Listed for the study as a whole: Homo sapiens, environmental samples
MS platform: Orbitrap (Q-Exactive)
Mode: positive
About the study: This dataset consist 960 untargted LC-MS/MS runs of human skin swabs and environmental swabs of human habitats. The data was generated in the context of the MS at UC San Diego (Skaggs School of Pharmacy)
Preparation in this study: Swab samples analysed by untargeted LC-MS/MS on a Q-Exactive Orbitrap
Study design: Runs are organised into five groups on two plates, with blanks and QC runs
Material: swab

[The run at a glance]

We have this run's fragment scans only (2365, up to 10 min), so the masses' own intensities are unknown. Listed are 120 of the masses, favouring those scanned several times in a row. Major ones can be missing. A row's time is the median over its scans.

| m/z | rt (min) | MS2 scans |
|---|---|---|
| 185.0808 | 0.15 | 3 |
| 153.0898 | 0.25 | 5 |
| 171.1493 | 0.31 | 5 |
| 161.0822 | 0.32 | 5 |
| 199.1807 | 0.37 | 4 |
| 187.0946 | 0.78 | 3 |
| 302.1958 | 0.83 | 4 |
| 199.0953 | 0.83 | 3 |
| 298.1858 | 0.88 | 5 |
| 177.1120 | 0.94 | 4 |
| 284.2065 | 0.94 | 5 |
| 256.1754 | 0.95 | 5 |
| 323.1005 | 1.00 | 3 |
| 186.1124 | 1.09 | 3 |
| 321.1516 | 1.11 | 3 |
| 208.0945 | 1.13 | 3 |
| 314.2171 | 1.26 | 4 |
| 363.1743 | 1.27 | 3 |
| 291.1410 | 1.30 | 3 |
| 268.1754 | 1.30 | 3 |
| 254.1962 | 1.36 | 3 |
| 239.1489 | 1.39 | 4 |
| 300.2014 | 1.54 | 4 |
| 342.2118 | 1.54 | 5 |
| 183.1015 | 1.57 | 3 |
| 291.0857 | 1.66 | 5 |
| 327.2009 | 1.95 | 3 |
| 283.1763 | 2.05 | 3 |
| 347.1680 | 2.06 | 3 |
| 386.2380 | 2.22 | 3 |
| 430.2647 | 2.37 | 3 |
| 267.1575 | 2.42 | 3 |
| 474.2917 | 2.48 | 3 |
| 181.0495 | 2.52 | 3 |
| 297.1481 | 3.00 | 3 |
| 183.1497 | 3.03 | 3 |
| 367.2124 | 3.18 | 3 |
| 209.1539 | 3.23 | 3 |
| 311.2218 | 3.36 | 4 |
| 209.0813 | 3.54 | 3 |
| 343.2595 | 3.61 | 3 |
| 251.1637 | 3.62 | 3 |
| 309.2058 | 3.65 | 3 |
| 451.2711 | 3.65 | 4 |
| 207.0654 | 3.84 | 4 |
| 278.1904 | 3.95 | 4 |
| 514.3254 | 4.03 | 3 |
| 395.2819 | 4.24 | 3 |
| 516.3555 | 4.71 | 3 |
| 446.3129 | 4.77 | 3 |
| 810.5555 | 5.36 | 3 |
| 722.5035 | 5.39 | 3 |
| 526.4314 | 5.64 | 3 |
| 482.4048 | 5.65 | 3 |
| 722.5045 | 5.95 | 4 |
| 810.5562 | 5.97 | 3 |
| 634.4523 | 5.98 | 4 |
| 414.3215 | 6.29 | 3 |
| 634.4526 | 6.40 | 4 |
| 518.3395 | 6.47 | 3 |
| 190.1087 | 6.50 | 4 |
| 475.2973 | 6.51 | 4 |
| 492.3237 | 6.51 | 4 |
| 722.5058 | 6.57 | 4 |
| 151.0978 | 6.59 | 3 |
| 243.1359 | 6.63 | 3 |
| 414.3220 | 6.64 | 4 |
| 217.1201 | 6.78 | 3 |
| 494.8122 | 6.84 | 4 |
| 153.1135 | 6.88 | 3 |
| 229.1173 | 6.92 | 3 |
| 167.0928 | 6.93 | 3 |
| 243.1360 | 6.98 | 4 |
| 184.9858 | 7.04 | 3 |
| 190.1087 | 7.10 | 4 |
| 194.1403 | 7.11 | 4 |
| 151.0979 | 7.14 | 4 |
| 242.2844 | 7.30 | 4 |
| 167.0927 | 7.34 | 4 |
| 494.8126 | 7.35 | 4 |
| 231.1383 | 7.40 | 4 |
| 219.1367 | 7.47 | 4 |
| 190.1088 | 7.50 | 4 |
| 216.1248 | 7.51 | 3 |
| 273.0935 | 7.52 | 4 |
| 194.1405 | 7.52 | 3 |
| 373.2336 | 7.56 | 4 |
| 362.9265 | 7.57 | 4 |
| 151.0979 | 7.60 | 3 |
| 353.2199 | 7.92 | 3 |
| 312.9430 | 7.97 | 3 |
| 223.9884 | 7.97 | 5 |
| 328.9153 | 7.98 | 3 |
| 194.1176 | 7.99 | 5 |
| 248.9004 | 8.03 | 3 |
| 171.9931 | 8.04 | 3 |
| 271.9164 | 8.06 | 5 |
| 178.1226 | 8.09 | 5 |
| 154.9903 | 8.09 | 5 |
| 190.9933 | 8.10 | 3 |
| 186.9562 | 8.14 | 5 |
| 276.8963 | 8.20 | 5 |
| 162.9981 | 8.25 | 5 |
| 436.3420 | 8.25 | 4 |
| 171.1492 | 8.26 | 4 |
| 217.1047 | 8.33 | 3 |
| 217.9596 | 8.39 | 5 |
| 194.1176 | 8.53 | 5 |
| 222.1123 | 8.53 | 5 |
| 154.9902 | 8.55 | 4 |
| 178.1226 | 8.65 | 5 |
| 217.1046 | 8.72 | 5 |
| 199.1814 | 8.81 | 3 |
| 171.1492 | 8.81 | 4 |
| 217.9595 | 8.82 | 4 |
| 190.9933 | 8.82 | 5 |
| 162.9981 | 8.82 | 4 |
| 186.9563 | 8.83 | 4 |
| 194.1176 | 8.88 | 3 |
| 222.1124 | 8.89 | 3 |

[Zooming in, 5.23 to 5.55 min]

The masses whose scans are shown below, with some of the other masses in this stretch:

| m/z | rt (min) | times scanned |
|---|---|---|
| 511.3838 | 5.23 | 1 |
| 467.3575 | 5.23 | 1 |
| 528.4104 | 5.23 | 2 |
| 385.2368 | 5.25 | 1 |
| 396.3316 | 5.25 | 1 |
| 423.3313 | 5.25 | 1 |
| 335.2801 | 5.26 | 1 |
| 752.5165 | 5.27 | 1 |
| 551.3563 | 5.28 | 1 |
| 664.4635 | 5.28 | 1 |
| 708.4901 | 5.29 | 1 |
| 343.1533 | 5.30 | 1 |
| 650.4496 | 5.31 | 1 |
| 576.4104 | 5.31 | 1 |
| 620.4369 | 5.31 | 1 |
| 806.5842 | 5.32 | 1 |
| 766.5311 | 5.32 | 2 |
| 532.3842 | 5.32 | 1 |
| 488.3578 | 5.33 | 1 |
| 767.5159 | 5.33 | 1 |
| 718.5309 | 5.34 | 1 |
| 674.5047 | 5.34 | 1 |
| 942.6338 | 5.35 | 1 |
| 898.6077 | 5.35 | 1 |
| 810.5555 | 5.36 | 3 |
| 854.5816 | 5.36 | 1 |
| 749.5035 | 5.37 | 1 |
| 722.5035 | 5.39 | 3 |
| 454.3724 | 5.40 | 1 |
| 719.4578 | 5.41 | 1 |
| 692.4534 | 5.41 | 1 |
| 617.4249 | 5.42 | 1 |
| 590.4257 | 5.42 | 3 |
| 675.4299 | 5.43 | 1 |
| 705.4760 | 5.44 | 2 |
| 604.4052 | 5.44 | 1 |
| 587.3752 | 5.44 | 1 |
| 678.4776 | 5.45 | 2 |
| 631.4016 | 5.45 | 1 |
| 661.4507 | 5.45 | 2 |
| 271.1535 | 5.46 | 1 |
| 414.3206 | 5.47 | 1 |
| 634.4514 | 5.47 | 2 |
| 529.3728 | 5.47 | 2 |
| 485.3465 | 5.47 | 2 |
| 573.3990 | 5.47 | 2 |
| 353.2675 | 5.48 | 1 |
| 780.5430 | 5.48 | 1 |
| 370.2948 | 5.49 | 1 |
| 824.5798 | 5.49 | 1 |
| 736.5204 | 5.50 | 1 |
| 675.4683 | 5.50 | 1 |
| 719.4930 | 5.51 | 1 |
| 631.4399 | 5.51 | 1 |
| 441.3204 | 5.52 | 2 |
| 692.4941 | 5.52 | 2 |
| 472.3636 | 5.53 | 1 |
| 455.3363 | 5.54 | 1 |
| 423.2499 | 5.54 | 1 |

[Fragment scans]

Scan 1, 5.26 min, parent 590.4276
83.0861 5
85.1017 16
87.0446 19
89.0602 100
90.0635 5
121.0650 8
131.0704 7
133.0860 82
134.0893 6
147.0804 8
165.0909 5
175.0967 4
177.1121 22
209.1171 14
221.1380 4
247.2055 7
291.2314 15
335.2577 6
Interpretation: [M+NH4]+ of C31H56O9; a weak lead is CCCCCCCCCc1ccc(OCCOCCOCCOCCOCCOCCOCCOCCO)cc1 or something close to it. Likely class: Phenol ethers.
Structure candidates for C31H56O9 [M+NH4]+, most likely first:
- CCCCCCCCCc1ccc(OCCOCCOCCOCCOCCOCCOCCOCCO)cc1 0.30
- CCCCCCC(C)(C)c1ccc(OCCOCCOCCOCCOCCOCCOCCOCCO)cc1 0.20
- something else 0.50
Fragment ions:
- 291.2314 = C19H31O2+
- 247.2055 = C17H27O+
- 209.1171 = C12H17O3+
- 175.0967 = C8H15O4+
- 165.0909 = C10H13O2+
- 147.0804 = C10H11O+
- 131.0704 = C6H11O3+
- 121.0650 = C8H9O+
- 87.0446 = C4H7O2+
- 85.1017 = C6H13+
- 83.0861 = C6H11+

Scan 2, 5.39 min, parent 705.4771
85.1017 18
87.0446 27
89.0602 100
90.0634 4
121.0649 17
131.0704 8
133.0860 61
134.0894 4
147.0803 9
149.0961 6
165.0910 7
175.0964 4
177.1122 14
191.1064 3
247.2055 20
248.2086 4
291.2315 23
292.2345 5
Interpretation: [M+H]+ of C37H68O12; a weak lead is CCCCCCCCCc1ccc(OCCOCCOCCOCCOCCOCCOCCOCCOCCOCCOCCO)cc1 or something close to it. Likely class: Phenol ethers.
Structure candidates for C37H68O12 [M+H]+, most likely first:
- CCCCCCCCCc1ccc(OCCOCCOCCOCCOCCOCCOCCOCCOCCOCCOCCO)cc1 0.38
- CCCCCCC(C)(C)c1ccc(OCCOCCOCCOCCOCCOCCOCCOCCOCCOCCOCCO)cc1 0.04
- CCC(C)CCC(CC)c1ccc(OCCOCCOCCOCCOCCOCCOCCOCCOCCOCCOCCO)cc1 0.03
- something else 0.55
Fragment ions:
- 291.2315 = C19H31O2+
- 247.2055 = C17H27O+
- 177.1122 = C8H17O4+
- 165.0910 = C10H13O2+
- 149.0961 = C10H13O+
- 147.0803 = C10H11O+
- 131.0704 = C6H11O3+
- 121.0649 = C8H9O+
- 89.0602 = C4H9O2+
- 87.0446 = C4H7O2+
- 85.1017 = C6H13+

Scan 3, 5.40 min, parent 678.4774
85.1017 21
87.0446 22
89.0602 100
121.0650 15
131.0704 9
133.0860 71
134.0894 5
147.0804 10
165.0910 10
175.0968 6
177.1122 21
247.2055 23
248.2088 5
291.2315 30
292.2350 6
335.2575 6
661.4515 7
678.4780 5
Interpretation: [M+NH4]+ of C35H64O11; a weak lead is CCCCCCCCCc1ccc(OCCOCCOCCOCCOCCOCCOCCOCCOCCOCCO)cc1 or something close to it. Likely class: Phenol ethers.
Structure candidates for C35H64O11 [M+NH4]+, most likely first:
- CCCCCCCCCc1ccc(OCCOCCOCCOCCOCCOCCOCCOCCOCCOCCO)cc1 0.18
- CCCCCCC(C)(C)c1ccc(OCCOCCOCCOCCOCCOCCOCCOCCOCCOCCO)cc1 0.14
- CC(C)CC(C)CC(C)c1ccc(OCCOCCOCCOCCOCCOCCOCCOCCOCCOCCO)cc1 0.06
- something else 0.62
Fragment ions:
- 678.4780 = precursor
- 661.4515 = C35H65O11+ (NH3 lost)
- 335.2575 = C21H35O3+
- 291.2315 = C19H31O2+
- 247.2055 = C17H27O+
- 177.1122 = C8H17O4+
- 175.0968 = C8H15O4+
- 165.0910 = C10H13O2+
- 147.0804 = C10H11O+
- 131.0704 = C6H11O3+
- 121.0650 = C8H9O+
- 89.0602 = C4H9O2+
- 87.0446 = C4H7O2+
- 85.1017 = C6H13+

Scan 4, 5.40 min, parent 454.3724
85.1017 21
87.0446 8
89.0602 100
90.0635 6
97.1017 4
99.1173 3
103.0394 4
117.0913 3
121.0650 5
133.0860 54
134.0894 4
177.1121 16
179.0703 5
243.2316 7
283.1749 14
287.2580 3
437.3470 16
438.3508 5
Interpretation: [M+NH4]+ of C23H48O7; a weak lead is CCCCCCCCCCCOCCOCCOCCOCCOCCOCCO or something close to it.
Fragment ions:
- 437.3470 = C23H49O7+ (NH3 lost)
- 283.1749 = C12H27O7+
- 243.2316 = C15H31O2+
- 177.1121 = C8H17O4+
- 121.0650 = C8H9O+
- 89.0602 = C4H9O2+
- 87.0446 = C4H7O2+
- 85.1017 = C6H13+

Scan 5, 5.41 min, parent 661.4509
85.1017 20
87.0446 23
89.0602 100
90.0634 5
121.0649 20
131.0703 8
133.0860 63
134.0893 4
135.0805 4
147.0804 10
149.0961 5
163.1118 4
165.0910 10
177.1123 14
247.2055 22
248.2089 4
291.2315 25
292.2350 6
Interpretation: [M+H]+ of C35H64O11; a weak lead is CCCCCCCCCc1ccc(OCCOCCOCCOCCOCCOCCOCCOCCOCCOCCO)cc1 or something close to it. Likely class: Phenol ethers.
Structure candidates for C35H64O11 [M+H]+, most likely first:
- CCCCCCCCCc1ccc(OCCOCCOCCOCCOCCOCCOCCOCCOCCOCCO)cc1 0.28
- CC(C)C(C)CC(C)(C)c1ccc(OCCOCCOCCOCCOCCOCCOCCOCCOCCOCCO)cc1 0.07
- CCCCCCC(C)(C)c1ccc(OCCOCCOCCOCCOCCOCCOCCOCCOCCOCCO)cc1 0.03
- CCC(C)CCC(CC)c1ccc(OCCOCCOCCOCCOCCOCCOCCOCCOCCOCCO)cc1 0.03
- CC(C)CCCCCCc1ccc(OCCOCCOCCOCCOCCOCCOCCOCCOCCOCCO)cc1 0.03
- something else 0.56
Fragment ions:
- 291.2315 = C19H31O2+
- 247.2055 = C17H27O+
- 177.1123 = C8H17O4+
- 165.0910 = C10H13O2+
- 163.1118 = C11H15O+
- 149.0961 = C10H13O+
- 147.0804 = C10H11O+
- 131.0703 = C6H11O3+
- 121.0649 = C8H9O+
- 89.0602 = C4H9O2+
- 87.0446 = C4H7O2+
- 85.1017 = C6H13+

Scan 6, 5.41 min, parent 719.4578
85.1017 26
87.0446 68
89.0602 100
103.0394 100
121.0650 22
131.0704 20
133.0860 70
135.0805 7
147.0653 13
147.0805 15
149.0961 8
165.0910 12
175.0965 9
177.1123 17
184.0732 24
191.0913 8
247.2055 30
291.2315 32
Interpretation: Ion formula probably C37H67O13+. Another ion of the same compound would help confirm this.
Fragment ions:
- 291.2315 = C19H31O2+
- 247.2055 = C17H27O+
- 191.0913 = C8H15O5+
- 177.1123 = C8H17O4+
- 175.0965 = C8H15O4+
- 165.0910 = C10H13O2+
- 149.0961 = C10H13O+
- 147.0805 = C10H11O+
- 147.0653 = C6H11O4+
- 135.0805 = C9H11O+
- 131.0704 = C6H11O3+
- 121.0650 = C8H9O+
- 103.0394 = C4H7O3+
- 89.0602 = C4H9O2+
- 87.0446 = C4H7O2+
- 85.1017 = C6H13+

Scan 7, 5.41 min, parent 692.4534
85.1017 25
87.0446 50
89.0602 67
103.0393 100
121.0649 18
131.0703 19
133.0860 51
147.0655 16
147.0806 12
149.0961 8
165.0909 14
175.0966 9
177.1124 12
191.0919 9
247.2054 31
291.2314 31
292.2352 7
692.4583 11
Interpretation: [M+NH4]+ of C35H62O12; a weak lead is CCCCCCCCCc1ccc(OCCOCCOCCOCCOCCOCCOCCOCCOCCOCC(=O)O)cc1 or something close to it.
Structure candidates for C35H62O12 [M+NH4]+, most likely first:
- CCCCCCCCCc1ccc(OCCOCCOCCOCCOCCOCCOCCOCCOCCOCC(=O)O)cc1 0.27
- CCC(C)CCC(CC)c1ccc(OCCOCCOCCOCCOCCOCCOCCOCCOCCOCC(=O)O)cc1 0.03
- something else 0.70
Fragment ions:
- 692.4583 = precursor
- 291.2314 = C19H31O2+
- 247.2054 = C17H27O+
- 191.0919 = C8H15O5+
- 177.1124 = C8H17O4+
- 175.0966 = C8H15O4+
- 165.0909 = C10H13O2+
- 149.0961 = C10H13O+
- 147.0806 = C10H11O+
- 147.0655 = C6H11O4+
- 131.0703 = C6H11O3+
- 121.0649 = C8H9O+
- 103.0393 = C4H7O3+
- 89.0602 = C4H9O2+
- 87.0446 = C4H7O2+
- 85.1017 = C6H13+

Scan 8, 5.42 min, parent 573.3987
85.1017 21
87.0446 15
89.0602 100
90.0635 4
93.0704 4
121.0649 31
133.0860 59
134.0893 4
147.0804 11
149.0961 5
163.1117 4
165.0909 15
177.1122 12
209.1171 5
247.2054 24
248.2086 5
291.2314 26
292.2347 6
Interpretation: [M+H]+ of C31H56O9; a weak lead is CCCCCCCCCc1ccc(OCCOCCOCCOCCOCCOCCOCCOCCO)cc1 or something close to it. Likely class: Phenol ethers.
Structure candidates for C31H56O9 [M+H]+, most likely first:
- CCCCCCCCCc1ccc(OCCOCCOCCOCCOCCOCCOCCOCCO)cc1 0.25
- CCCCCCC(C)(C)c1ccc(OCCOCCOCCOCCOCCOCCOCCOCCO)cc1 0.06
- CCC(C)CCC(CC)c1ccc(OCCOCCOCCOCCOCCOCCOCCOCCO)cc1 0.03
- something else 0.66
Fragment ions:
- 291.2314 = C19H31O2+
- 247.2054 = C17H27O+
- 209.1171 = C12H17O3+
- 165.0909 = C10H13O2+
- 149.0961 = C10H13O+
- 147.0804 = C10H11O+
- 121.0649 = C8H9O+
- 93.0704 = C7H9+
- 87.0446 = C4H7O2+
- 85.1017 = C6H13+

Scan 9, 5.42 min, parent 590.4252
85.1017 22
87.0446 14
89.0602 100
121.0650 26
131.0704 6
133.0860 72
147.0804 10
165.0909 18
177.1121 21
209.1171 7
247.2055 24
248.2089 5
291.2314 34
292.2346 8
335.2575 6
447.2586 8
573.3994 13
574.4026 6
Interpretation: [M+NH4]+ of C31H56O9; a weak lead is CCCCCCCCCc1ccc(OCCOCCOCCOCCOCCOCCOCCOCCO)cc1 or something close to it. Likely class: Phenol ethers.
Structure candidates for C31H56O9 [M+NH4]+, most likely first:
- CCCCCCCCCc1ccc(OCCOCCOCCOCCOCCOCCOCCOCCO)cc1 0.30
- CCCCCCC(C)(C)c1ccc(OCCOCCOCCOCCOCCOCCOCCOCCO)cc1 0.20
- something else 0.50
Fragment ions:
- 573.3994 = C31H57O9+ (NH3 lost)
- 447.2586 = C22H39O9+
- 291.2314 = C19H31O2+
- 247.2055 = C17H27O+
- 209.1171 = C12H17O3+
- 165.0909 = C10H13O2+
- 147.0804 = C10H11O+
- 131.0704 = C6H11O3+
- 121.0650 = C8H9O+
- 87.0446 = C4H7O2+
- 85.1017 = C6H13+

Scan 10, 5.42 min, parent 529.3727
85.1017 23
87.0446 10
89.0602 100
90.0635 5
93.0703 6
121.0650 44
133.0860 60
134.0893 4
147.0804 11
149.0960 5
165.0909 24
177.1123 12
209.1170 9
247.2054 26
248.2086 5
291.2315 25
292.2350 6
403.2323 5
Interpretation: C29H53O8+; most likely C29H52O8 as [M+H]+. No structure assigned.
Structure candidates for C29H52O8 [M+H]+, most likely first:
- CCCCCCCCCc1ccc(OCCOCCOCCOCCOCCOCCOCCO)cc1 0.22
- CCCCCCC(C)(C)c1ccc(OCCOCCOCCOCCOCCOCCOCCO)cc1 0.15
- something else 0.63
Fragment ions:
- 403.2323 = C20H35O8+
- 291.2315 = C19H31O2+
- 247.2054 = C17H27O+
- 209.1170 = C12H17O3+
- 165.0909 = C10H13O2+
- 149.0960 = C10H13O+
- 147.0804 = C10H11O+
- 121.0650 = C8H9O+
- 93.0703 = C7H9+
- 87.0446 = C4H7O2+
- 85.1017 = C6H13+

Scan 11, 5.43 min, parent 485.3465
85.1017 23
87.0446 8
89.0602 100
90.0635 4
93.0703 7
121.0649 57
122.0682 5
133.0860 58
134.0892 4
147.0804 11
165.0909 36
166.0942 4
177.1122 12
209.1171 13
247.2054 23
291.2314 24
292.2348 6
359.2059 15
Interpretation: [M+H]+ of C27H48O7; a weak lead is CCCCCCCCCc1ccc(OCCOCCOCCOCCOCCOCCO)cc1 or something close to it. Likely class: Benzene and substituted derivatives.
Structure candidates for C27H48O7 [M+H]+, most likely first:
- CCCCCCCCCc1ccc(OCCOCCOCCOCCOCCOCCO)cc1 0.12
- CCCCCCC(C)(C)c1ccc(OCCOCCOCCOCCOCCOCCO)cc1 0.12
- something else 0.76
Fragment ions:
- 359.2059 = C18H31O7+
- 291.2314 = C19H31O2+
- 247.2054 = C17H27O+
- 209.1171 = C12H17O3+
- 165.0909 = C10H13O2+
- 147.0804 = C10H11O+
- 121.0649 = C8H9O+
- 93.0703 = C7H9+
- 87.0446 = C4H7O2+
- 85.1017 = C6H13+

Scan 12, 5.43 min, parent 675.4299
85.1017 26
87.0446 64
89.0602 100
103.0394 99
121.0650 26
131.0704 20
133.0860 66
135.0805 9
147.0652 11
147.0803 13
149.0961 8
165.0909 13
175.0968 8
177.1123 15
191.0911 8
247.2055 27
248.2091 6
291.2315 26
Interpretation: C35H63O12+; most likely C35H62O12 as [M+H]+. No structure assigned.
Structure candidates for C35H62O12 [M+H]+, most likely first:
- CCCCCCCCCc1ccc(OCCOCCOCCOCCOCCOCCOCCOCCOCCOCC(=O)O)cc1 0.47
- CCC(C)CCC(CC)c1ccc(OCCOCCOCCOCCOCCOCCOCCOCCOCCOCC(=O)O)cc1 0.03
- something else 0.50
Fragment ions:
- 291.2315 = C19H31O2+
- 247.2055 = C17H27O+
- 191.0911 = C8H15O5+
- 177.1123 = C8H17O4+
- 175.0968 = C8H15O4+
- 165.0909 = C10H13O2+
- 149.0961 = C10H13O+
- 147.0803 = C10H11O+
- 147.0652 = C6H11O4+
- 135.0805 = C9H11O+
- 131.0704 = C6H11O3+
- 121.0650 = C8H9O+
- 103.0394 = C4H7O3+
- 89.0602 = C4H9O2+
- 87.0446 = C4H7O2+
- 85.1017 = C6H13+

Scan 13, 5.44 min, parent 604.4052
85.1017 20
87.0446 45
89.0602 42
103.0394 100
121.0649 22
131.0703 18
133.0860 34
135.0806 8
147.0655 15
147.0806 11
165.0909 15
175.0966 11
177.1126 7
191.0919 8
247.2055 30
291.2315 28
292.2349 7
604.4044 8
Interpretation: [M+NH4]+ of C31H54O10; a weak lead is CCCCCCCCCc1ccc(OCCOCCOCCOCCOCCOCCOCCOCC(=O)O)cc1 or something close to it. Likely class: Phenol ethers.
Structure candidates for C31H54O10 [M+NH4]+, most likely first:
- CCCCCCCCCc1ccc(OCCOCCOCCOCCOCCOCCOCCOCC(=O)O)cc1 0.39
- CCC(C)CCC(CC)c1ccc(OCCOCCOCCOCCOCCOCCOCCOCC(=O)O)cc1 0.05
- CCCCCCC(C)(C)c1ccc(OCCOCCOCCOCCOCCOCCOCCOCC(=O)O)cc1 (in silico) 0.03
- something else 0.53
Fragment ions:
- 604.4044 = precursor
- 291.2315 = C19H31O2+
- 247.2055 = C17H27O+
- 191.0919 = C8H15O5+
- 177.1126 = C8H17O4+
- 175.0966 = C8H15O4+
- 165.0909 = C10H13O2+
- 147.0806 = C10H11O+
- 147.0655 = C6H11O4+
- 135.0806 = C9H11O+
- 131.0703 = C6H11O3+
- 121.0649 = C8H9O+
- 103.0394 = C4H7O3+
- 89.0602 = C4H9O2+
- 87.0446 = C4H7O2+
- 85.1017 = C6H13+

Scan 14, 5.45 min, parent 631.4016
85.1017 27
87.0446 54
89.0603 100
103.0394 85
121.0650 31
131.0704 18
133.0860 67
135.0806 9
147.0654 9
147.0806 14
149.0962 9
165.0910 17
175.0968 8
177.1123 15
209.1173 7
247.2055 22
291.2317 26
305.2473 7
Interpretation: C33H59O11+; most likely C33H58O11 as [M+H]+. No structure assigned.
Structure candidates for C33H58O11 [M+H]+, most likely first:
- CCCCCCCCCc1ccc(OCCOCCOCCOCCOCCOCCOCCOCCOCC(=O)O)cc1 (in silico) 0.20
- something else 0.80
Fragment ions:
- 305.2473 = C20H33O2+
- 291.2317 = C19H31O2+
- 247.2055 = C17H27O+
- 209.1173 = C12H17O3+
- 177.1123 = C8H17O4+
- 175.0968 = C8H15O4+
- 165.0910 = C10H13O2+
- 149.0962 = C10H13O+
- 147.0806 = C10H11O+
- 147.0654 = C6H11O4+
- 135.0806 = C9H11O+
- 131.0704 = C6H11O3+
- 121.0650 = C8H9O+
- 103.0394 = C4H7O3+
- 89.0603 = C4H9O2+
- 87.0446 = C4H7O2+
- 85.1017 = C6H13+

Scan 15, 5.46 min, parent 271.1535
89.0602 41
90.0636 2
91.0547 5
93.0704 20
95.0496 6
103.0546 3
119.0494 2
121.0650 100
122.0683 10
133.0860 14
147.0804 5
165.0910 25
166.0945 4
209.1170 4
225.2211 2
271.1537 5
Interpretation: Likely 2-[2-[2-(2-phenoxyethoxy)ethoxy]ethoxy]ethanol, OCCOCCOCCOCCOc1ccccc1 (C14H22O5, [M+H]+). Likely class: Phenol ethers.
Structure candidates for C14H22O5 [M+H]+, most likely first:
- 2-[2-[2-(2-phenoxyethoxy)ethoxy]ethoxy]ethanol, OCCOCCOCCOCCOc1ccccc1 0.77
- something else 0.23
Fragment ions:
- 271.1537 = precursor
- 209.1170 = C12H17O3+ (C2H6O2 lost)
- 165.0910 = C10H13O2+
- 147.0804 = C10H11O+
- 121.0650 = C8H9O+
- 95.0496 = C6H7O+
- 93.0704 = C7H9+
- 91.0547 = C7H7+
- 89.0602 = C4H9O2+

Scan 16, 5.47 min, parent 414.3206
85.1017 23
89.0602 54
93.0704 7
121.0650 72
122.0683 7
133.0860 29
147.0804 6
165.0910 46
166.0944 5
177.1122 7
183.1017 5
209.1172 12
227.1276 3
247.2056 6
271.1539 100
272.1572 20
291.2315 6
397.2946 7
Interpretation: C23H44NO5+; most likely C23H40O5 as [M+NH4]+. No structure assigned.
Fragment ions:
- 397.2946 = C23H41O5+ (NH3 lost)
- 271.1539 = C14H23O5+
- 209.1172 = C12H17O3+
- 183.1017 = C10H15O3+
- 165.0910 = C10H13O2+
- 147.0804 = C10H11O+
- 121.0650 = C8H9O+
- 93.0704 = C7H9+
- 85.1017 = C6H13+

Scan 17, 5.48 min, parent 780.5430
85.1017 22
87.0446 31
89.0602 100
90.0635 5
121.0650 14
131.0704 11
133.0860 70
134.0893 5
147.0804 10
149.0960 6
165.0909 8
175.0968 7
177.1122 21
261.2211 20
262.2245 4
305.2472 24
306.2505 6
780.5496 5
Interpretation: C40H78NO13+; most likely C40H74O13 as [M+NH4]+. No structure assigned.
Structure candidates for C40H74O13 [M+NH4]+, most likely first:
- CCCCCCCCCCc1ccc(OCCOCCOCCOCCOCCOCCOCCOCCOCCOCCOCCOCCO)cc1 (in silico) 0.13
- something else 0.87
Fragment ions:
- 780.5496 = precursor
- 305.2472 = C20H33O2+
- 261.2211 = C18H29O+
- 177.1122 = C8H17O4+
- 175.0968 = C8H15O4+
- 165.0909 = C10H13O2+
- 149.0960 = C10H13O+
- 147.0804 = C10H11O+
- 131.0704 = C6H11O3+
- 121.0650 = C8H9O+
- 89.0602 = C4H9O2+
- 87.0446 = C4H7O2+
- 85.1017 = C6H13+

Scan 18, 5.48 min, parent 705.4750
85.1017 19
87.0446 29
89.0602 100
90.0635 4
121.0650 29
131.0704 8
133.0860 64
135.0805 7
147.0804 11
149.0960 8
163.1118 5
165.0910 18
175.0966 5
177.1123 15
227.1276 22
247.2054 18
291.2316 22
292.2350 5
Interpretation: [M+H]+ of C37H68O12; a weak lead is CCCCCCCCCc1ccc(OCCOCCOCCOCCOCCOCCOCCOCCOCCOCCOCCO)cc1 or something close to it. Likely class: Phenol ethers.
Structure candidates for C37H68O12 [M+H]+, most likely first:
- CCCCCCCCCc1ccc(OCCOCCOCCOCCOCCOCCOCCOCCOCCOCCOCCO)cc1 0.38
- CCCCCCC(C)(C)c1ccc(OCCOCCOCCOCCOCCOCCOCCOCCOCCOCCOCCO)cc1 0.04
- CCC(C)CCC(CC)c1ccc(OCCOCCOCCOCCOCCOCCOCCOCCOCCOCCOCCO)cc1 0.03
- something else 0.55
Fragment ions:
- 291.2316 = C19H31O2+
- 247.2054 = C17H27O+
- 227.1276 = C12H19O4+
- 177.1123 = C8H17O4+
- 175.0966 = C8H15O4+
- 165.0910 = C10H13O2+
- 163.1118 = C11H15O+
- 149.0960 = C10H13O+
- 147.0804 = C10H11O+
- 135.0805 = C9H11O+
- 131.0704 = C6H11O3+
- 121.0650 = C8H9O+
- 89.0602 = C4H9O2+
- 87.0446 = C4H7O2+
- 85.1017 = C6H13+

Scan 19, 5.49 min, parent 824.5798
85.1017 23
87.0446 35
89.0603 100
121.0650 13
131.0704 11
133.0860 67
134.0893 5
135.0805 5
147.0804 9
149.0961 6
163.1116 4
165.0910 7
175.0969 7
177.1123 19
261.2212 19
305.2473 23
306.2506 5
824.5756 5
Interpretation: Small ions: 149.0961 C10H13O+, 135.0805 C9H11O+, 131.0704 C6H11O3+, 121.0650 C8H9O+, 89.0603 C4H9O2+, 87.0446 C4H7O2+, 85.1017 C6H13+. No formula scored well. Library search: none.

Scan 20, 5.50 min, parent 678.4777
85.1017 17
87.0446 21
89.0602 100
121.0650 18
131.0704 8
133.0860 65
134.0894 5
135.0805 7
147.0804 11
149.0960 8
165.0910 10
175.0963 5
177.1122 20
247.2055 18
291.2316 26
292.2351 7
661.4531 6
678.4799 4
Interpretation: [M+NH4]+ of C35H64O11; a weak lead is CCCCCCCCCc1ccc(OCCOCCOCCOCCOCCOCCOCCOCCOCCOCCO)cc1 or something close to it. Likely class: Phenol ethers.
Structure candidates for C35H64O11 [M+NH4]+, most likely first:
- CCCCCCCCCc1ccc(OCCOCCOCCOCCOCCOCCOCCOCCOCCOCCO)cc1 0.18
- CCCCCCC(C)(C)c1ccc(OCCOCCOCCOCCOCCOCCOCCOCCOCCOCCO)cc1 0.14
- CC(C)CC(C)CC(C)c1ccc(OCCOCCOCCOCCOCCOCCOCCOCCOCCOCCO)cc1 0.06
- something else 0.62
Fragment ions:
- 678.4799 = precursor
- 661.4531 = C35H65O11+ (NH3 lost)
- 291.2316 = C19H31O2+
- 247.2055 = C17H27O+
- 177.1122 = C8H17O4+
- 175.0963 = C8H15O4+
- 165.0910 = C10H13O2+
- 149.0960 = C10H13O+
- 147.0804 = C10H11O+
- 135.0805 = C9H11O+
- 131.0704 = C6H11O3+
- 121.0650 = C8H9O+
- 89.0602 = C4H9O2+
- 87.0446 = C4H7O2+
- 85.1017 = C6H13+

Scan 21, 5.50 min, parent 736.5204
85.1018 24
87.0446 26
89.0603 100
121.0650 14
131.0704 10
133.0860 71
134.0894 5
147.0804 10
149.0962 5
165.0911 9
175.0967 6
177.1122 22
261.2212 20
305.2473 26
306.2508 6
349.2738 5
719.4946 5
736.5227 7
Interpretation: C38H74NO12+; most likely C38H70O12 as [M+NH4]+. No structure assigned. Likely class: Phenol ethers.
Structure candidates for C38H70O12 [M+NH4]+, most likely first:
- CCCCCCCCCCc1ccc(OCCOCCOCCOCCOCCOCCOCCOCCOCCOCCOCCO)cc1 (in silico) 0.12
- something else 0.88
Fragment ions:
- 736.5227 = precursor
- 719.4946 = C38H71O12+ (NH3 lost)
- 349.2738 = C22H37O3+
- 305.2473 = C20H33O2+
- 261.2212 = C18H29O+
- 177.1122 = C8H17O4+
- 175.0967 = C8H15O4+
- 165.0911 = C10H13O2+
- 149.0962 = C10H13O+
- 147.0804 = C10H11O+
- 131.0704 = C6H11O3+
- 121.0650 = C8H9O+
- 89.0603 = C4H9O2+
- 87.0446 = C4H7O2+
- 85.1018 = C6H13+

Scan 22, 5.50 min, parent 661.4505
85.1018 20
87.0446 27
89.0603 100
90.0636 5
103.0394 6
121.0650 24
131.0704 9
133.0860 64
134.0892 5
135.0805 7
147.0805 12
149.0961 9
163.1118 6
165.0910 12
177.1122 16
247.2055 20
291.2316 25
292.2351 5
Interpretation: [M+H]+ of C35H64O11; a weak lead is CCCCCCCCCc1ccc(OCCOCCOCCOCCOCCOCCOCCOCCOCCOCCO)cc1 or something close to it. Likely class: Phenol ethers.
Structure candidates for C35H64O11 [M+H]+, most likely first:
- CCCCCCCCCc1ccc(OCCOCCOCCOCCOCCOCCOCCOCCOCCOCCO)cc1 0.28
- CC(C)C(C)CC(C)(C)c1ccc(OCCOCCOCCOCCOCCOCCOCCOCCOCCOCCO)cc1 0.07
- CCCCCCC(C)(C)c1ccc(OCCOCCOCCOCCOCCOCCOCCOCCOCCOCCO)cc1 0.03
- CCC(C)CCC(CC)c1ccc(OCCOCCOCCOCCOCCOCCOCCOCCOCCOCCO)cc1 0.03
- CC(C)CCCCCCc1ccc(OCCOCCOCCOCCOCCOCCOCCOCCOCCOCCO)cc1 0.03
- something else 0.56
Fragment ions:
- 291.2316 = C19H31O2+
- 247.2055 = C17H27O+
- 177.1122 = C8H17O4+
- 165.0910 = C10H13O2+
- 163.1118 = C11H15O+
- 149.0961 = C10H13O+
- 147.0805 = C10H11O+
- 135.0805 = C9H11O+
- 131.0704 = C6H11O3+
- 121.0650 = C8H9O+
- 103.0394 = C4H7O3+
- 89.0603 = C4H9O2+
- 87.0446 = C4H7O2+
- 85.1018 = C6H13+

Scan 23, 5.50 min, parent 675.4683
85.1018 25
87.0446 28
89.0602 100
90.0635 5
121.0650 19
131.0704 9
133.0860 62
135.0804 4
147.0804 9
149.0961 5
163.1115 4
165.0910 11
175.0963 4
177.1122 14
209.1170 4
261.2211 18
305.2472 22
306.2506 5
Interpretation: Composition C36H67O11+; not identified further.
Fragment ions:
- 305.2472 = C20H33O2+
- 261.2211 = C18H29O+
- 209.1170 = C12H17O3+
- 177.1122 = C8H17O4+
- 175.0963 = C8H15O4+
- 165.0910 = C10H13O2+
- 163.1115 = C11H15O+
- 149.0961 = C10H13O+
- 147.0804 = C10H11O+
- 135.0804 = C9H11O+
- 131.0704 = C6H11O3+
- 121.0650 = C8H9O+
- 89.0602 = C4H9O2+
- 87.0446 = C4H7O2+
- 85.1018 = C6H13+

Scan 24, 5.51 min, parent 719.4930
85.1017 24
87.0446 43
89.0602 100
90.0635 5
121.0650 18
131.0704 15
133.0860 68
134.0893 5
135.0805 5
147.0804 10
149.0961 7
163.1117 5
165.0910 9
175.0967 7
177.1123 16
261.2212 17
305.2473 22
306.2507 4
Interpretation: Comes out with scan 21, and together they fit one molecule, C38H70O12, as [M+NH4]+ there and [M+H]+ here. The ion is then C38H71O12+.
Fragment ions:
- 305.2473 = C20H33O2+
- 261.2212 = C18H29O+
- 177.1123 = C8H17O4+
- 175.0967 = C8H15O4+
- 165.0910 = C10H13O2+
- 163.1117 = C11H15O+
- 149.0961 = C10H13O+
- 147.0804 = C10H11O+
- 135.0805 = C9H11O+
- 131.0704 = C6H11O3+
- 121.0650 = C8H9O+
- 89.0602 = C4H9O2+
- 87.0446 = C4H7O2+
- 85.1017 = C6H13+

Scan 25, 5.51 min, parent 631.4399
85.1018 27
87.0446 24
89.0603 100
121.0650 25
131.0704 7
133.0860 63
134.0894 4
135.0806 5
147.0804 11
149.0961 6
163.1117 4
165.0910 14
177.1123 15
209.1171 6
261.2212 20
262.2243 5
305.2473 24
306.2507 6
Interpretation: Composition C34H63O10+; not identified further.
Fragment ions:
- 305.2473 = C20H33O2+
- 261.2212 = C18H29O+
- 209.1171 = C12H17O3+
- 165.0910 = C10H13O2+
- 163.1117 = C11H15O+
- 149.0961 = C10H13O+
- 147.0804 = C10H11O+
- 135.0806 = C9H11O+
- 131.0704 = C6H11O3+
- 121.0650 = C8H9O+
- 87.0446 = C4H7O2+
- 85.1018 = C6H13+

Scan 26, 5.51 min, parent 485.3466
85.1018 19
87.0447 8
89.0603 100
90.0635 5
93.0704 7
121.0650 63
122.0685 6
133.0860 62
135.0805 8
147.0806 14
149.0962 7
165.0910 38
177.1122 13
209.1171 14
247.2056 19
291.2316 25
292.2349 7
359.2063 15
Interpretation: [M+H]+ of C27H48O7; a weak lead is CCCCCCCCCc1ccc(OCCOCCOCCOCCOCCOCCO)cc1 or something close to it. Likely class: Benzene and substituted derivatives.
Structure candidates for C27H48O7 [M+H]+, most likely first:
- CCCCCCCCCc1ccc(OCCOCCOCCOCCOCCOCCO)cc1 0.12
- CCCCCCC(C)(C)c1ccc(OCCOCCOCCOCCOCCOCCO)cc1 0.12
- something else 0.76
Fragment ions:
- 359.2063 = C18H31O7+
- 291.2316 = C19H31O2+
- 247.2056 = C17H27O+
- 209.1171 = C12H17O3+
- 165.0910 = C10H13O2+
- 149.0962 = C10H13O+
- 147.0806 = C10H11O+
- 135.0805 = C9H11O+
- 121.0650 = C8H9O+
- 93.0704 = C7H9+
- 87.0447 = C4H7O2+
- 85.1018 = C6H13+

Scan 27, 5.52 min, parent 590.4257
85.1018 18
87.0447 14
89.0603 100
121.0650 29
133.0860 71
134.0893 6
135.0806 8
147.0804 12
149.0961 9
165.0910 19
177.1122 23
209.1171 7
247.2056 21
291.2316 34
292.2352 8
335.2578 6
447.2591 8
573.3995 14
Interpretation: [M+NH4]+ of C31H56O9; a weak lead is CCCCCCCCCc1ccc(OCCOCCOCCOCCOCCOCCOCCOCCO)cc1 or something close to it. Likely class: Phenol ethers.
Structure candidates for C31H56O9 [M+NH4]+, most likely first:
- CCCCCCCCCc1ccc(OCCOCCOCCOCCOCCOCCOCCOCCO)cc1 0.30
- CCCCCCC(C)(C)c1ccc(OCCOCCOCCOCCOCCOCCOCCOCCO)cc1 0.20
- something else 0.50
Fragment ions:
- 573.3995 = C31H57O9+ (NH3 lost)
- 447.2591 = C22H39O9+
- 291.2316 = C19H31O2+
- 247.2056 = C17H27O+
- 209.1171 = C12H17O3+
- 165.0910 = C10H13O2+
- 149.0961 = C10H13O+
- 147.0804 = C10H11O+
- 135.0806 = C9H11O+
- 121.0650 = C8H9O+
- 87.0447 = C4H7O2+
- 85.1018 = C6H13+

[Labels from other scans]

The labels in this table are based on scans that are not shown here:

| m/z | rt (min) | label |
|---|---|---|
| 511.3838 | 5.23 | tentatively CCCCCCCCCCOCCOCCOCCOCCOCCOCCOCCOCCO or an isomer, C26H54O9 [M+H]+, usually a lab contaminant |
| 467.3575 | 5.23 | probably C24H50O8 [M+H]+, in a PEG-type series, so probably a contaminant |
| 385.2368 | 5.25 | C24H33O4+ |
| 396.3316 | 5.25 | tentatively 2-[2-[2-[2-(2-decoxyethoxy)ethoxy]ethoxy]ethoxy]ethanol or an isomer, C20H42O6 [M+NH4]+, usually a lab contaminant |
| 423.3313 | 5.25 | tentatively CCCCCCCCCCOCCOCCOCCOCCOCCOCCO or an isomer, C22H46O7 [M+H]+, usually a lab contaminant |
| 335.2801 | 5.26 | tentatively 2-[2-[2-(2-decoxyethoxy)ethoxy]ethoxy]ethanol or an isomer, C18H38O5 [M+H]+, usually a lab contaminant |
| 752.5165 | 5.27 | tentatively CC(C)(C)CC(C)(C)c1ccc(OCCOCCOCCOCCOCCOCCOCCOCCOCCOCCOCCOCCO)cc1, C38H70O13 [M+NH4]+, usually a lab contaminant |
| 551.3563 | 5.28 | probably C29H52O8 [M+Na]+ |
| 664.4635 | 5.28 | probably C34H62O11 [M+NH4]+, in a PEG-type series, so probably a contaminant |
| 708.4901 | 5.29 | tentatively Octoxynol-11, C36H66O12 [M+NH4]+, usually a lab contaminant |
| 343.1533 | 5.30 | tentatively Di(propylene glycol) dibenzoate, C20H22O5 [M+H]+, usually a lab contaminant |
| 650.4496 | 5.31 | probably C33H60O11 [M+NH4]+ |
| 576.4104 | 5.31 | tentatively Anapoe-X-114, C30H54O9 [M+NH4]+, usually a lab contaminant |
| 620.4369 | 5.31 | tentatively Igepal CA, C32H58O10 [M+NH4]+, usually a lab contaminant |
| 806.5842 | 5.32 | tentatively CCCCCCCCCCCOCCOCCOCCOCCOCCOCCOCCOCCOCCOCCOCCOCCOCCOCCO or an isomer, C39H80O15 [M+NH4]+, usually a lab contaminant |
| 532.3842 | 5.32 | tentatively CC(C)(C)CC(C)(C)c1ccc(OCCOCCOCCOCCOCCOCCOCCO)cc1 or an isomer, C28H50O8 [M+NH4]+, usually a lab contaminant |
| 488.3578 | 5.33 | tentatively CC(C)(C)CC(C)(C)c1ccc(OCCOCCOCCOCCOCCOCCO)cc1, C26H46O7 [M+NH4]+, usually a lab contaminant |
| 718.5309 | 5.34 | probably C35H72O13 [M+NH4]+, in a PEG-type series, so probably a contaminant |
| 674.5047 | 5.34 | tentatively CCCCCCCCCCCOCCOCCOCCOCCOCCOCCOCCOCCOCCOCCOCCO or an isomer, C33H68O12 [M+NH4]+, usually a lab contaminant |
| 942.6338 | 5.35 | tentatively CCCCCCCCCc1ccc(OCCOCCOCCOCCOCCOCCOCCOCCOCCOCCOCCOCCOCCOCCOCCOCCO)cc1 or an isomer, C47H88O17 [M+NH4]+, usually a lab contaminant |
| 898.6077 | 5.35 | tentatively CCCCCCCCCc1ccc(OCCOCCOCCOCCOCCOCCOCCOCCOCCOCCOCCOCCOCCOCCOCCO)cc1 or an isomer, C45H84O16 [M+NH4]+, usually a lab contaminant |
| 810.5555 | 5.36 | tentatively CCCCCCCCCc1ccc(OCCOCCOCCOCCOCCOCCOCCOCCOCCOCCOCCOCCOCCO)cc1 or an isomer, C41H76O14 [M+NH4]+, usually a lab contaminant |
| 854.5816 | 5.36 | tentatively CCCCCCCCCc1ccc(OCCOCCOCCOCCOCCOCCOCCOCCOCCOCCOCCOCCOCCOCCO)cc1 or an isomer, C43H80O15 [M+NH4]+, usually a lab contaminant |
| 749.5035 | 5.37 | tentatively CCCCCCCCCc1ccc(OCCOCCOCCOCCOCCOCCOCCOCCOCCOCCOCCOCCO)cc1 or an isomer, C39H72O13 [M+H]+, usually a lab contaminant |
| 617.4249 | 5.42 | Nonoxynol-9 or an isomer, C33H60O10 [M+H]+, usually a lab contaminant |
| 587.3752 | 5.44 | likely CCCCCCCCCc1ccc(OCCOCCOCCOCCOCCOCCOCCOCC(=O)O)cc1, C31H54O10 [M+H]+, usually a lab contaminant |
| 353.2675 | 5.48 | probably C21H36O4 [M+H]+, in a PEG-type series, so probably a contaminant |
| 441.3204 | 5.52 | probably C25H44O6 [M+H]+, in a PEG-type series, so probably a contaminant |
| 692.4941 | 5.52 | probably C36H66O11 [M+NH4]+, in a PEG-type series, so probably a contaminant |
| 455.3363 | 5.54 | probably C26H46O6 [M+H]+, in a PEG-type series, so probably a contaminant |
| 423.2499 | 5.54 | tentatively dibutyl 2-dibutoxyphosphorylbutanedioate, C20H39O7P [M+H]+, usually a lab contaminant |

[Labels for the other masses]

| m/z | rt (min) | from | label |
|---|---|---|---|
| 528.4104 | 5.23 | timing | probably [M+NH4]+ of the molecule that gives 511.3838 (tentatively CCCCCCCCCCOCCOCCOCCOCCOCCOCCOCCOCCO or an isomer), usually a lab contaminant |
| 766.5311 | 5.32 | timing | probably [M+NH4]+ of the molecule that gives 749.5035 (C39H72O13), usually a lab contaminant |
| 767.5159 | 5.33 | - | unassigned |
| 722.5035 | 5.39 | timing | probably [M+NH4]+ of the molecule that gives 705.4760 (C37H68O12), usually a lab contaminant |
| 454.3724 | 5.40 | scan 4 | tentatively CCCCCCCCCCCOCCOCCOCCOCCOCCOCCO or an isomer, C23H48O7 [M+NH4]+, usually a lab contaminant |
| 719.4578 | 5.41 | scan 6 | tentatively C37H67O13+ |
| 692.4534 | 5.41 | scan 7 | tentatively CCCCCCCCCc1ccc(OCCOCCOCCOCCOCCOCCOCCOCCOCCOCC(=O)O)cc1 or an isomer, C35H62O12 [M+NH4]+, usually a lab contaminant |
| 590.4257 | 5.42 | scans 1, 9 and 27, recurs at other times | tentatively CCCCCCCCCc1ccc(OCCOCCOCCOCCOCCOCCOCCOCCO)cc1 or an isomer, C31H56O9 [M+NH4]+, usually a lab contaminant (perhaps background, or a peak's tail) |
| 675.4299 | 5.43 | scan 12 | probably C35H62O12 [M+H]+ |
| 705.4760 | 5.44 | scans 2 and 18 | tentatively CCCCCCCCCc1ccc(OCCOCCOCCOCCOCCOCCOCCOCCOCCOCCOCCO)cc1 or an isomer, C37H68O12 [M+H]+, usually a lab contaminant |
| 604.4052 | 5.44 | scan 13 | tentatively CCCCCCCCCc1ccc(OCCOCCOCCOCCOCCOCCOCCOCC(=O)O)cc1 or an isomer, C31H54O10 [M+NH4]+, usually a lab contaminant |
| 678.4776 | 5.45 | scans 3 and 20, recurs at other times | tentatively CCCCCCCCCc1ccc(OCCOCCOCCOCCOCCOCCOCCOCCOCCOCCO)cc1 or an isomer, C35H64O11 [M+NH4]+, usually a lab contaminant (perhaps background, or a peak's tail) |
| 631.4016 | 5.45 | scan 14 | probably C33H58O11 [M+H]+ |
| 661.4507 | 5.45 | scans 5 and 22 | tentatively CCCCCCCCCc1ccc(OCCOCCOCCOCCOCCOCCOCCOCCOCCOCCO)cc1 or an isomer, C35H64O11 [M+H]+, usually a lab contaminant |
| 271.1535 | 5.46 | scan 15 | likely 2-[2-[2-(2-phenoxyethoxy)ethoxy]ethoxy]ethanol, C14H22O5 [M+H]+, usually a lab contaminant |
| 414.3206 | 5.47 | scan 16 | probably C23H40O5 [M+NH4]+ |
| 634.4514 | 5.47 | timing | probably [M+NH4]+ of the molecule that gives 617.4249 (Nonoxynol-9 or an isomer), usually a lab contaminant |
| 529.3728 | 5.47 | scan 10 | probably C29H52O8 [M+H]+, in a PEG-type series, so probably a contaminant |
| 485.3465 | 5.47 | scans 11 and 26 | tentatively CCCCCCCCCc1ccc(OCCOCCOCCOCCOCCOCCO)cc1 or an isomer, C27H48O7 [M+H]+, usually a lab contaminant |
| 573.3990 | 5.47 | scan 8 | tentatively CCCCCCCCCc1ccc(OCCOCCOCCOCCOCCOCCOCCOCCO)cc1 or an isomer, C31H56O9 [M+H]+, usually a lab contaminant |
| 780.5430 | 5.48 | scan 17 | probably C40H74O13 [M+NH4]+ |
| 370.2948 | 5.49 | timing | probably [M+NH4]+ of the molecule that gives 353.2675 (C21H36O4), in a PEG-type series, so probably a contaminant |
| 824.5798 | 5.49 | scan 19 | unassigned |
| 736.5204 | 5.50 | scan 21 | probably C38H70O12 [M+NH4]+, in a PEG-type series, so probably a contaminant |
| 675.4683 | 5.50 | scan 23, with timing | probably [M+H]+ of the molecule that gives 692.4941 (C36H66O11), in a PEG-type series, so probably a contaminant |
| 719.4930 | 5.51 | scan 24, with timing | probably [M+H]+ of the molecule that gives 736.5204 (C38H70O12), in a PEG-type series, so probably a contaminant |
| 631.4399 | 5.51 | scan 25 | C34H63O10+, in a PEG-type series, so probably a contaminant |
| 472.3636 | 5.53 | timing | probably [M+NH4]+ of the molecule that gives 455.3363 (C26H46O6), in a PEG-type series, so probably a contaminant |

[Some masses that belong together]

- At 5.23 min, 2 masses probably come from one molecule, tentatively CCCCCCCCCCOCCOCCOCCOCCOCCOCCOCCOCCO or an isomer (C26H54O9), usually a lab contaminant: 511.3838 [M+H]+ and 528.4104 [M+NH4]+.
- At 5.37 min, 2 masses probably come from one molecule, tentatively CCCCCCCCCc1ccc(OCCOCCOCCOCCOCCOCCOCCOCCOCCOCCOCCOCCO)cc1 or an isomer (C39H72O13), usually a lab contaminant: 749.5035 [M+H]+ and 766.5311 [M+NH4]+.
- At 5.42 min, 2 masses probably come from one molecule, Nonoxynol-9 or an isomer (C33H60O10), usually a lab contaminant: 617.4249 [M+H]+ and 634.4514 [M+NH4]+.
- At 5.44 min, 2 masses probably come from one molecule, tentatively CCCCCCCCCc1ccc(OCCOCCOCCOCCOCCOCCOCCOCCOCCOCCOCCO)cc1 or an isomer (C37H68O12), usually a lab contaminant: 705.4760 [M+H]+ and 722.5035 [M+NH4]+.
- At 5.48 min, 2 masses probably come from one molecule, C21H36O4, in a PEG-type series, so probably a contaminant: 353.2675 [M+H]+ and 370.2948 [M+NH4]+.
- At 5.50 min, 2 masses probably come from one molecule, C38H70O12, in a PEG-type series, so probably a contaminant: 736.5204 [M+NH4]+ and 719.4930 [M+H]+.
- At 5.52 min, 2 masses probably come from one molecule, C36H66O11, in a PEG-type series, so probably a contaminant: 692.4941 [M+NH4]+ and 675.4683 [M+H]+.
- At 5.54 min, 2 masses probably come from one molecule, C26H46O6, in a PEG-type series, so probably a contaminant: 455.3363 [M+H]+ and 472.3636 [M+NH4]+.